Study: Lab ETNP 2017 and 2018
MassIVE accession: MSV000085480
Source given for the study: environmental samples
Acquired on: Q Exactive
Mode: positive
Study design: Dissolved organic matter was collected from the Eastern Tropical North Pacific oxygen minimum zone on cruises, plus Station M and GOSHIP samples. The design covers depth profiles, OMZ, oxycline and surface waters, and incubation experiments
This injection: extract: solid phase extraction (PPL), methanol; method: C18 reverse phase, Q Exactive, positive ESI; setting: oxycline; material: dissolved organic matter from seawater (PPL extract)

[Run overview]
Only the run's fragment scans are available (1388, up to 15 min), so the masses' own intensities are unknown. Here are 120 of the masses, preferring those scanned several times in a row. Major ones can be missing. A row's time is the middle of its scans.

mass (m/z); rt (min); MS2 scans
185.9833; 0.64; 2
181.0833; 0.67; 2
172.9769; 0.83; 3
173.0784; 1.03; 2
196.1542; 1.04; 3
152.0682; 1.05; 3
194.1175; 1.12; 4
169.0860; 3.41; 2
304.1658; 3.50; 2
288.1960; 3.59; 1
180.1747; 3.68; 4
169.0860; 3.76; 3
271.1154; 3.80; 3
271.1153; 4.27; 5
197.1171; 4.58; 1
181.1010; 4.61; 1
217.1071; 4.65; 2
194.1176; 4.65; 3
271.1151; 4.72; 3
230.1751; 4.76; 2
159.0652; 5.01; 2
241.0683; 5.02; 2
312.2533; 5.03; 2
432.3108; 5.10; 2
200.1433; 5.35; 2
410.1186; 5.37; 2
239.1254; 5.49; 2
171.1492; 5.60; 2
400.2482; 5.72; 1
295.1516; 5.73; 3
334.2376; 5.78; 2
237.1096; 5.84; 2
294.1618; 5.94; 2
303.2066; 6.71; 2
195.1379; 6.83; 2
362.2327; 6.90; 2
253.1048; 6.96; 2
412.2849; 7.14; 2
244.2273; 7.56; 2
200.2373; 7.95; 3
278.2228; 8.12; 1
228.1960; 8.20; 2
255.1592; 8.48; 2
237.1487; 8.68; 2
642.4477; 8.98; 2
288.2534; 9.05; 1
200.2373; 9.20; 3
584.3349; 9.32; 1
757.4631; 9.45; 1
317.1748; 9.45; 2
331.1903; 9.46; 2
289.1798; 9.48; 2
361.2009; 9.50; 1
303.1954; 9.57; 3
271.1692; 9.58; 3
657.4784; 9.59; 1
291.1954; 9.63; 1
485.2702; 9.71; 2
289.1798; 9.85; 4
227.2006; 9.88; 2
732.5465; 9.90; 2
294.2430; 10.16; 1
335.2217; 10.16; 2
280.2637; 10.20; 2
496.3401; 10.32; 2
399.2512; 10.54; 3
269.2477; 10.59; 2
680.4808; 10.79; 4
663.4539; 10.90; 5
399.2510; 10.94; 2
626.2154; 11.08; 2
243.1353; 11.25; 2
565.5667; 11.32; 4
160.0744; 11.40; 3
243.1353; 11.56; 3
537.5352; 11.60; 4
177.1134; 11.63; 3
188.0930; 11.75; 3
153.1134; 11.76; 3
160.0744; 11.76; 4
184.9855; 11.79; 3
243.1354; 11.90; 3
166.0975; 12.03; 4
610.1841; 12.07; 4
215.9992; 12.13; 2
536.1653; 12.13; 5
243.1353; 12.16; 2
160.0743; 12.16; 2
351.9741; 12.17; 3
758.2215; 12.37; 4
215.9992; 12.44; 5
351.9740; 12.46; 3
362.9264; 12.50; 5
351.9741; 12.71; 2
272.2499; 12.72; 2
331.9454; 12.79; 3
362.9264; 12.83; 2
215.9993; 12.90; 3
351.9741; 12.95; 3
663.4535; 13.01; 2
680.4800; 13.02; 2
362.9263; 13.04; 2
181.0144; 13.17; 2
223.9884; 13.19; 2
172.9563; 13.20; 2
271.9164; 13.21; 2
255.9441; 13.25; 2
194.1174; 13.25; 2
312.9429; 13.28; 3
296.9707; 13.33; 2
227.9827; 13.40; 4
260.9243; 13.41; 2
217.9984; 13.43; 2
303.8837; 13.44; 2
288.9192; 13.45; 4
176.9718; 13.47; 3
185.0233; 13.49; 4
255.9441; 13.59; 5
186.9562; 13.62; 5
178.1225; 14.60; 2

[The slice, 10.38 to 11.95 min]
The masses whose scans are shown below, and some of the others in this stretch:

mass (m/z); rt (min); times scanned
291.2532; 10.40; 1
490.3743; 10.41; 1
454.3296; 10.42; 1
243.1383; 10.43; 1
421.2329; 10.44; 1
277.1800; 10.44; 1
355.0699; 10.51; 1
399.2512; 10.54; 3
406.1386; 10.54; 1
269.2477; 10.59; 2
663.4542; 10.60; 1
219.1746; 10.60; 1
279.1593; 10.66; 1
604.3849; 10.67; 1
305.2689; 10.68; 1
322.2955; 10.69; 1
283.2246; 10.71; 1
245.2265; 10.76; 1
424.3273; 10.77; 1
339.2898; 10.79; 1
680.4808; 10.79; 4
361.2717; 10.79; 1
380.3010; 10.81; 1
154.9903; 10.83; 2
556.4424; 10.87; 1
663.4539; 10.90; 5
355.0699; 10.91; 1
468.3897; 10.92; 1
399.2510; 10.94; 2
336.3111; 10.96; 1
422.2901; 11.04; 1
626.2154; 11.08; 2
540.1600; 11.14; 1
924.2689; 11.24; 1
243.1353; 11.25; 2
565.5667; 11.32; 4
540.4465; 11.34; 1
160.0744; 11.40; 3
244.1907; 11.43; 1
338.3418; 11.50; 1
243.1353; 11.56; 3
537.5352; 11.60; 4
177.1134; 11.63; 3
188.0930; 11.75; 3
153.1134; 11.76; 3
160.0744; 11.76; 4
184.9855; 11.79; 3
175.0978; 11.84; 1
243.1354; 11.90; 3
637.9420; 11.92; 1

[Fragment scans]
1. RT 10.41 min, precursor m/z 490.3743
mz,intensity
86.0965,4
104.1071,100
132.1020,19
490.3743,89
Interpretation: Likely LDGCC 16:0, CCCCCCCCCCCCCCCC(=O)OCC(O)COC(OCC[N+](C)(C)C)C(=O)[O-] or a close isomer (C26H51NO7, [M+H]+).
Fragment ions: 104.1071 C5H14NO+; 132.1020 C6H14NO2+; 490.3743 C26H52NO7+ (precursor)

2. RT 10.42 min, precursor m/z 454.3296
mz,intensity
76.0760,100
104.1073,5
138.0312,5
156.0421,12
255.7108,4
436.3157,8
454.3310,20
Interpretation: Candidate ion formulas, none certain: C22H49NO6P+ 0.85. If right, neutral C22H48NO6P, [M+H]+. Assuming C22H49NO6P+: fragments: 156.0421 C3H11NO4P+, 138.0312 C3H9NO3P+, 104.1073 C5H14NO+, 76.0760 C3H10NO+.

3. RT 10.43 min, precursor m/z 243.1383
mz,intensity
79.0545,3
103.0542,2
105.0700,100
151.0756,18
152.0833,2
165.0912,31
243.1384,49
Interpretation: Composition C16H19O2+; not identified further. Class: Stilbenes. May be an in-source fragment.
Fragment ions: 105.0700 C8H9+ (C8H10O2 lost); 151.0756 C9H11O2+ (C7H8 lost); 165.0912 C10H13O2+ (C6H6 lost); 243.1384 C16H19O2+ (precursor)

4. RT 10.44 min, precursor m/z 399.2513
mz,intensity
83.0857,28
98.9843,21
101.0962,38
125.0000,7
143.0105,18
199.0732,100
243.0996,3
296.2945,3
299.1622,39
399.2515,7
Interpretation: [M+H]+, C18H39O7P, CCCCOCCOP(=O)(OCCOCCCC)OCCOCCCC, Tri(butoxyethyl)phosphate [level 2].
Fragment ions: 83.0857 C6H11+; 98.9843 H4O4P+; 101.0962 C6H13O+ (piece *CCOCCCC); 125.0000 C2H6O4P+; 143.0105 C2H8O5P+; 199.0732 C6H16O5P+; 243.0996 C8H20O6P+ (C10H20O lost); 299.1622 C12H28O6P+ (piece *OP(=O)(OCCOCCCC)OCCOCCCC); 399.2515 C18H40O7P+ (precursor)

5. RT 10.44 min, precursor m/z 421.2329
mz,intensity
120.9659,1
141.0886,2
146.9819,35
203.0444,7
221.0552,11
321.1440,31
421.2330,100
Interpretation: Ion C18H39NaO7P+, likely [M+Na]+ of C18H39O7P; structure open. Class: Organic phosphoric acids and derivatives.
Possible structures for C18H39O7P [M+Na]+ (probability): Tri(butoxyethyl)phosphate, CCCCOCCOP(=O)(OCCOCCCC)OCCOCCCC (0.17); none of these (0.83)
Fragment ions: 141.0886 C6H14NaO2+; 146.9819 C2H5NaO4P+; 203.0444 C6H13NaO4P+; 221.0552 C6H15NaO5P+; 321.1440 C12H27NaO6P+ (C6H12O lost); 421.2330 C18H39NaO7P+ (precursor)

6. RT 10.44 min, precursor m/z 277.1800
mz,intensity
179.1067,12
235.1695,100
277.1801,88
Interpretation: Ion C17H25O3+, likely [M+H]+ of C17H24O3; structure open.
Possible structures for C17H24O3 [M+H]+ (probability): (3,6-ditert-butyl-2-formylphenyl) acetate, CC(=O)Oc1c(C(C)(C)C)ccc(C(C)(C)C)c1C=O (0.09); (2,6-ditert-butyl-4-formylphenyl) acetate, CC(=O)Oc1c(C(C)(C)C)cc(C=O)cc1C(C)(C)C (0.04); CC(=O)OC=C1C=C(C(C)(C)C)C(=O)C(C(C)(C)C)=C1 (0.03); none of these (0.84)
Fragment ions: 179.1067 C11H15O2+ (C6H10O lost); 235.1695 C15H23O2+ (C2H2O lost); 277.1801 C17H25O3+ (precursor)

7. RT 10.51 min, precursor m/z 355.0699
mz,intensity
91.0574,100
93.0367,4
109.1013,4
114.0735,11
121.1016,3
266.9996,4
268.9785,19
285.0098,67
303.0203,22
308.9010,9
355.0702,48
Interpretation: Reads as siloxane background ion.

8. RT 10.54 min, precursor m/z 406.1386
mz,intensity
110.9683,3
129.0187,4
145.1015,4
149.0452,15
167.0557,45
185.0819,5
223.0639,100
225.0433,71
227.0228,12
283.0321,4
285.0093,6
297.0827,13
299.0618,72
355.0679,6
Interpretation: Reads as siloxane background ion.

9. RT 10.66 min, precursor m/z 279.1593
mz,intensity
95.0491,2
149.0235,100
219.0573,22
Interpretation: Likely Dibutyl phthalate, CCCCOC(=O)c1ccccc1C(=O)OCCCC or a close isomer (C16H22O4, [M+H]+). Class: Benzene and substituted derivatives.
Fragment ions: 149.0235 C8H5O3+ (C8H18O lost)

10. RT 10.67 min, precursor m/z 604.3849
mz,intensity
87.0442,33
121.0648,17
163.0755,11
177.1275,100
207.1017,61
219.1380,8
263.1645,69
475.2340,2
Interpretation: Likely Cc1cc(CCC(=O)OCCOCCOCCOC(=O)CCc2cc(C)c(O)c(C(C)(C)C)c2)cc(C(C)(C)C)c1O (C34H50O8, [M+NH4]+). Class: Benzene and substituted derivatives.
Possible structures for C34H50O8 [M+NH4]+ (probability): Cc1cc(CCC(=O)OCCOCCOCCOC(=O)CCc2cc(C)c(O)c(C(C)(C)C)c2)cc(C(C)(C)C)c1O (0.85); none of these (0.15)
Fragment ions: 87.0442 C4H7O2+; 121.0648 C8H9O+; 163.0755 C10H11O2+; 177.1275 C12H17O+ (piece *Cc1cc(C)c(O)c(C(C)(C)C)c1); 207.1017 C12H15O3+; 219.1380 C14H19O2+ (piece *C(=O)CCc1cc(C)c(O)c(C(C)(C)C)c1); 263.1645 C16H23O3+ (piece *CCOC(=O)CCc1cc(C)c(O)c(C(C)(C)C)c1)

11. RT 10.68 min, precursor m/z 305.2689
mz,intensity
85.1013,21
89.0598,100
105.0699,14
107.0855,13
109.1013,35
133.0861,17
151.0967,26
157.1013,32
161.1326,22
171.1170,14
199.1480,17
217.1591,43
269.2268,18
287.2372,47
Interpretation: [M+H]+ of C17H36O4; a weak lead is 2-[2-(2-undecoxyethoxy)ethoxy]ethanol, CCCCCCCCCCCOCCOCCOCCO or something close to it. Class: Organooxygen compounds.
Fragment ions: 85.1013 C6H13+; 105.0699 C8H9+; 107.0855 C8H11+; 109.1013 C8H13+; 151.0967 C6H15O4+ (C11H22 lost); 161.1326 C12H17+

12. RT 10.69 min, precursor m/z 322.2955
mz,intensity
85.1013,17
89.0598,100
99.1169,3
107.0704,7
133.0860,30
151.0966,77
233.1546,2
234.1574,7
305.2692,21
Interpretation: Elutes with scan 11, and the two masses fit one molecule, C17H36O4, as [M+H]+ there and [M+NH4]+ here. [M+NH4]+ of C17H36O4; a weak lead is 2-[2-(2-undecoxyethoxy)ethoxy]ethanol, CCCCCCCCCCCOCCOCCOCCO or something close to it. Class: Organooxygen compounds.
Fragment ions: 85.1013 C6H13+; 107.0704 C4H11O3+; 151.0966 C6H15O4+ (C11H25N lost); 305.2692 C17H37O4+ (NH3 lost)

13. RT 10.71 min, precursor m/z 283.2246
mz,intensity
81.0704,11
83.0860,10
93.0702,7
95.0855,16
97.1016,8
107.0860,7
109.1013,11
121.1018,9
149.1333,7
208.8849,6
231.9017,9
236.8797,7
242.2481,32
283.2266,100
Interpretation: Best ion formula, uncertain: C17H31O3+.
Fragment ions: 81.0704 C6H9+; 83.0860 C6H11+; 93.0702 C7H9+ (C10H22O3 lost); 95.0855 C7H11+ (C10H20O3 lost); 97.1016 C7H13+ (C10H18O3 lost); 107.0860 C8H11+ (C9H20O3 lost); 109.1013 C8H13+ (C9H18O3 lost); 121.1018 C9H13+ (C8H18O3 lost); 149.1333 C11H17+ (C6H14O3 lost); 283.2266 C17H31O3+ (precursor)

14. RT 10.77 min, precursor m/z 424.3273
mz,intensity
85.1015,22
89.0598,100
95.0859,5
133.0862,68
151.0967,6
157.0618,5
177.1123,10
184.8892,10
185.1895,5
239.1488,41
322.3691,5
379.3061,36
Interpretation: Best ion formula, uncertain: C21H46NO7+.
Possible structures for C21H42O7 [M+NH4]+ (probability): CCCCCCCCCCOCCOCCOCCOCCOCCOC=O (in silico) (0.13); none of these (0.87)
Fragment ions: 85.1015 C6H13+; 89.0598 C4H9O2+; 95.0859 C7H11+; 133.0862 C6H13O3+; 151.0967 C6H15O4+; 177.1123 C8H17O4+; 185.1895 C12H25O+; 239.1488 C10H23O6+ (C11H23NO lost); 379.3061 C20H43O6+ (CH3NO lost)

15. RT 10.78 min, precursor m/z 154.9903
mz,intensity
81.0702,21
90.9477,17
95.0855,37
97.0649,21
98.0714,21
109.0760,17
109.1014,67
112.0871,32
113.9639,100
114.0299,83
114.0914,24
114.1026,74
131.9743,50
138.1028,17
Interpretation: Unknown.

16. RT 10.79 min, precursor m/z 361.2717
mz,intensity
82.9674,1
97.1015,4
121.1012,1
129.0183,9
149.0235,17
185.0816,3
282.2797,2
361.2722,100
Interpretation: Composition C21H38NaO3+; not identified further. This ion alone may not settle the call.

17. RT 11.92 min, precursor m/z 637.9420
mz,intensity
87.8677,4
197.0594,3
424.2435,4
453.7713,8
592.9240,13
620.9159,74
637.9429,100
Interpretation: Reads as inorganic or metal-containing ion.

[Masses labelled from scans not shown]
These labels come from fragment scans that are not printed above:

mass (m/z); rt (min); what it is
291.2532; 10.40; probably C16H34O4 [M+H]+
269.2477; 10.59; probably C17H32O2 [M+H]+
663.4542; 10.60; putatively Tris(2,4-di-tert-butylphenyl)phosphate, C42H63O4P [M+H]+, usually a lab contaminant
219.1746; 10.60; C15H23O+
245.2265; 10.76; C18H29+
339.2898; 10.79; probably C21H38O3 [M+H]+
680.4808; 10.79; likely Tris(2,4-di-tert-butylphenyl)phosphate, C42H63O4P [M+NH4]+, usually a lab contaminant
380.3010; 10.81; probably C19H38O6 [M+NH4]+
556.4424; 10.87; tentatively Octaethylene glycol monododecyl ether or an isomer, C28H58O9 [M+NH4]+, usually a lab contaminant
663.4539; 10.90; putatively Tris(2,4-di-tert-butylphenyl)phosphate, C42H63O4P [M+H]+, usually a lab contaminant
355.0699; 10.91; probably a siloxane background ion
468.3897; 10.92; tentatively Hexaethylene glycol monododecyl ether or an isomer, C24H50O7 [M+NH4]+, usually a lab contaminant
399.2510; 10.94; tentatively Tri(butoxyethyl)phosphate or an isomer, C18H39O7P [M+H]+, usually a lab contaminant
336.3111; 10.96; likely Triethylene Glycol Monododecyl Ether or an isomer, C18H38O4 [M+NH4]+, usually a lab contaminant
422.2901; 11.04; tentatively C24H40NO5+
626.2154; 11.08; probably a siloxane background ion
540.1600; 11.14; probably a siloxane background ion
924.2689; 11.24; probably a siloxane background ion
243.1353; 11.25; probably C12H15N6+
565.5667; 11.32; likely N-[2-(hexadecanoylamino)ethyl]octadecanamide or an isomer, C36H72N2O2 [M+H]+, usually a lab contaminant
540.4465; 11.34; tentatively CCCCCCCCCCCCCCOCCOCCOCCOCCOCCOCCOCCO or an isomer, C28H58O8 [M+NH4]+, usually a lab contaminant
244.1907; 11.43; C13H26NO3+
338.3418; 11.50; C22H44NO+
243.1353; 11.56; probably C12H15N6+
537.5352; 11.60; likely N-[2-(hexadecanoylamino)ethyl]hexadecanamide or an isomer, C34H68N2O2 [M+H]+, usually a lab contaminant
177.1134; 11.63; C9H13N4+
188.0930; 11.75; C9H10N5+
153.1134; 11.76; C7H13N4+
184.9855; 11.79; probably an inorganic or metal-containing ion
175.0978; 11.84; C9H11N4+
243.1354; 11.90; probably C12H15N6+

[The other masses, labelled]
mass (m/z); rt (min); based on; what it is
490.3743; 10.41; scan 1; likely LDGCC 16:0 or an isomer, C26H51NO7 [M+H]+
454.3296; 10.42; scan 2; unknown
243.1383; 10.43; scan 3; C16H19O2+
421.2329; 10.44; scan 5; probably C18H39O7P [M+Na]+
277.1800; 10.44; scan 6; probably C17H24O3 [M+H]+
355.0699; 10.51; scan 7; probably a siloxane background ion
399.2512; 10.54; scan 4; putatively Tri(butoxyethyl)phosphate, C18H39O7P [M+H]+, usually a lab contaminant
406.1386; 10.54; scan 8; probably a siloxane background ion
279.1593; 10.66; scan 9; likely Dibutyl phthalate or an isomer, C16H22O4 [M+H]+, usually a lab contaminant
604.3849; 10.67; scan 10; likely Cc1cc(CCC(=O)OCCOCCOCCOC(=O)CCc2cc(C)c(O)c(C(C)(C)C)c2)cc(C(C)(C)C)c1O, C34H50O8 [M+NH4]+, usually a lab contaminant
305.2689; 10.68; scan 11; tentatively 2-[2-(2-undecoxyethoxy)ethoxy]ethanol or an isomer, C17H36O4 [M+H]+, usually a lab contaminant
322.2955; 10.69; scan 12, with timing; probably [M+NH4]+ of the molecule that gives 305.2689 (tentatively 2-[2-(2-undecoxyethoxy)ethoxy]ethanol or an isomer), usually a lab contaminant
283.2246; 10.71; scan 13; tentatively C17H31O3+
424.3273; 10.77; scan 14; tentatively C21H46NO7+
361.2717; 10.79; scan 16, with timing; probably [M+Na]+ of the molecule that gives 339.2898 (C21H38O3)
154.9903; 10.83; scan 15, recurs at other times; unknown (perhaps background, or a peak's tail)
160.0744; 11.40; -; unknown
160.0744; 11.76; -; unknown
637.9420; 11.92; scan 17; probably an inorganic or metal-containing ion

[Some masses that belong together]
- At 10.68 min, 2 masses probably come from one molecule, tentatively 2-[2-(2-undecoxyethoxy)ethoxy]ethanol or an isomer (C17H36O4), usually a lab contaminant: 305.2689 [M+H]+ and 322.2955 [M+NH4]+.
- At 10.79 min, 2 masses probably come from one molecule, C21H38O3: 339.2898 [M+H]+ and 361.2717 [M+Na]+.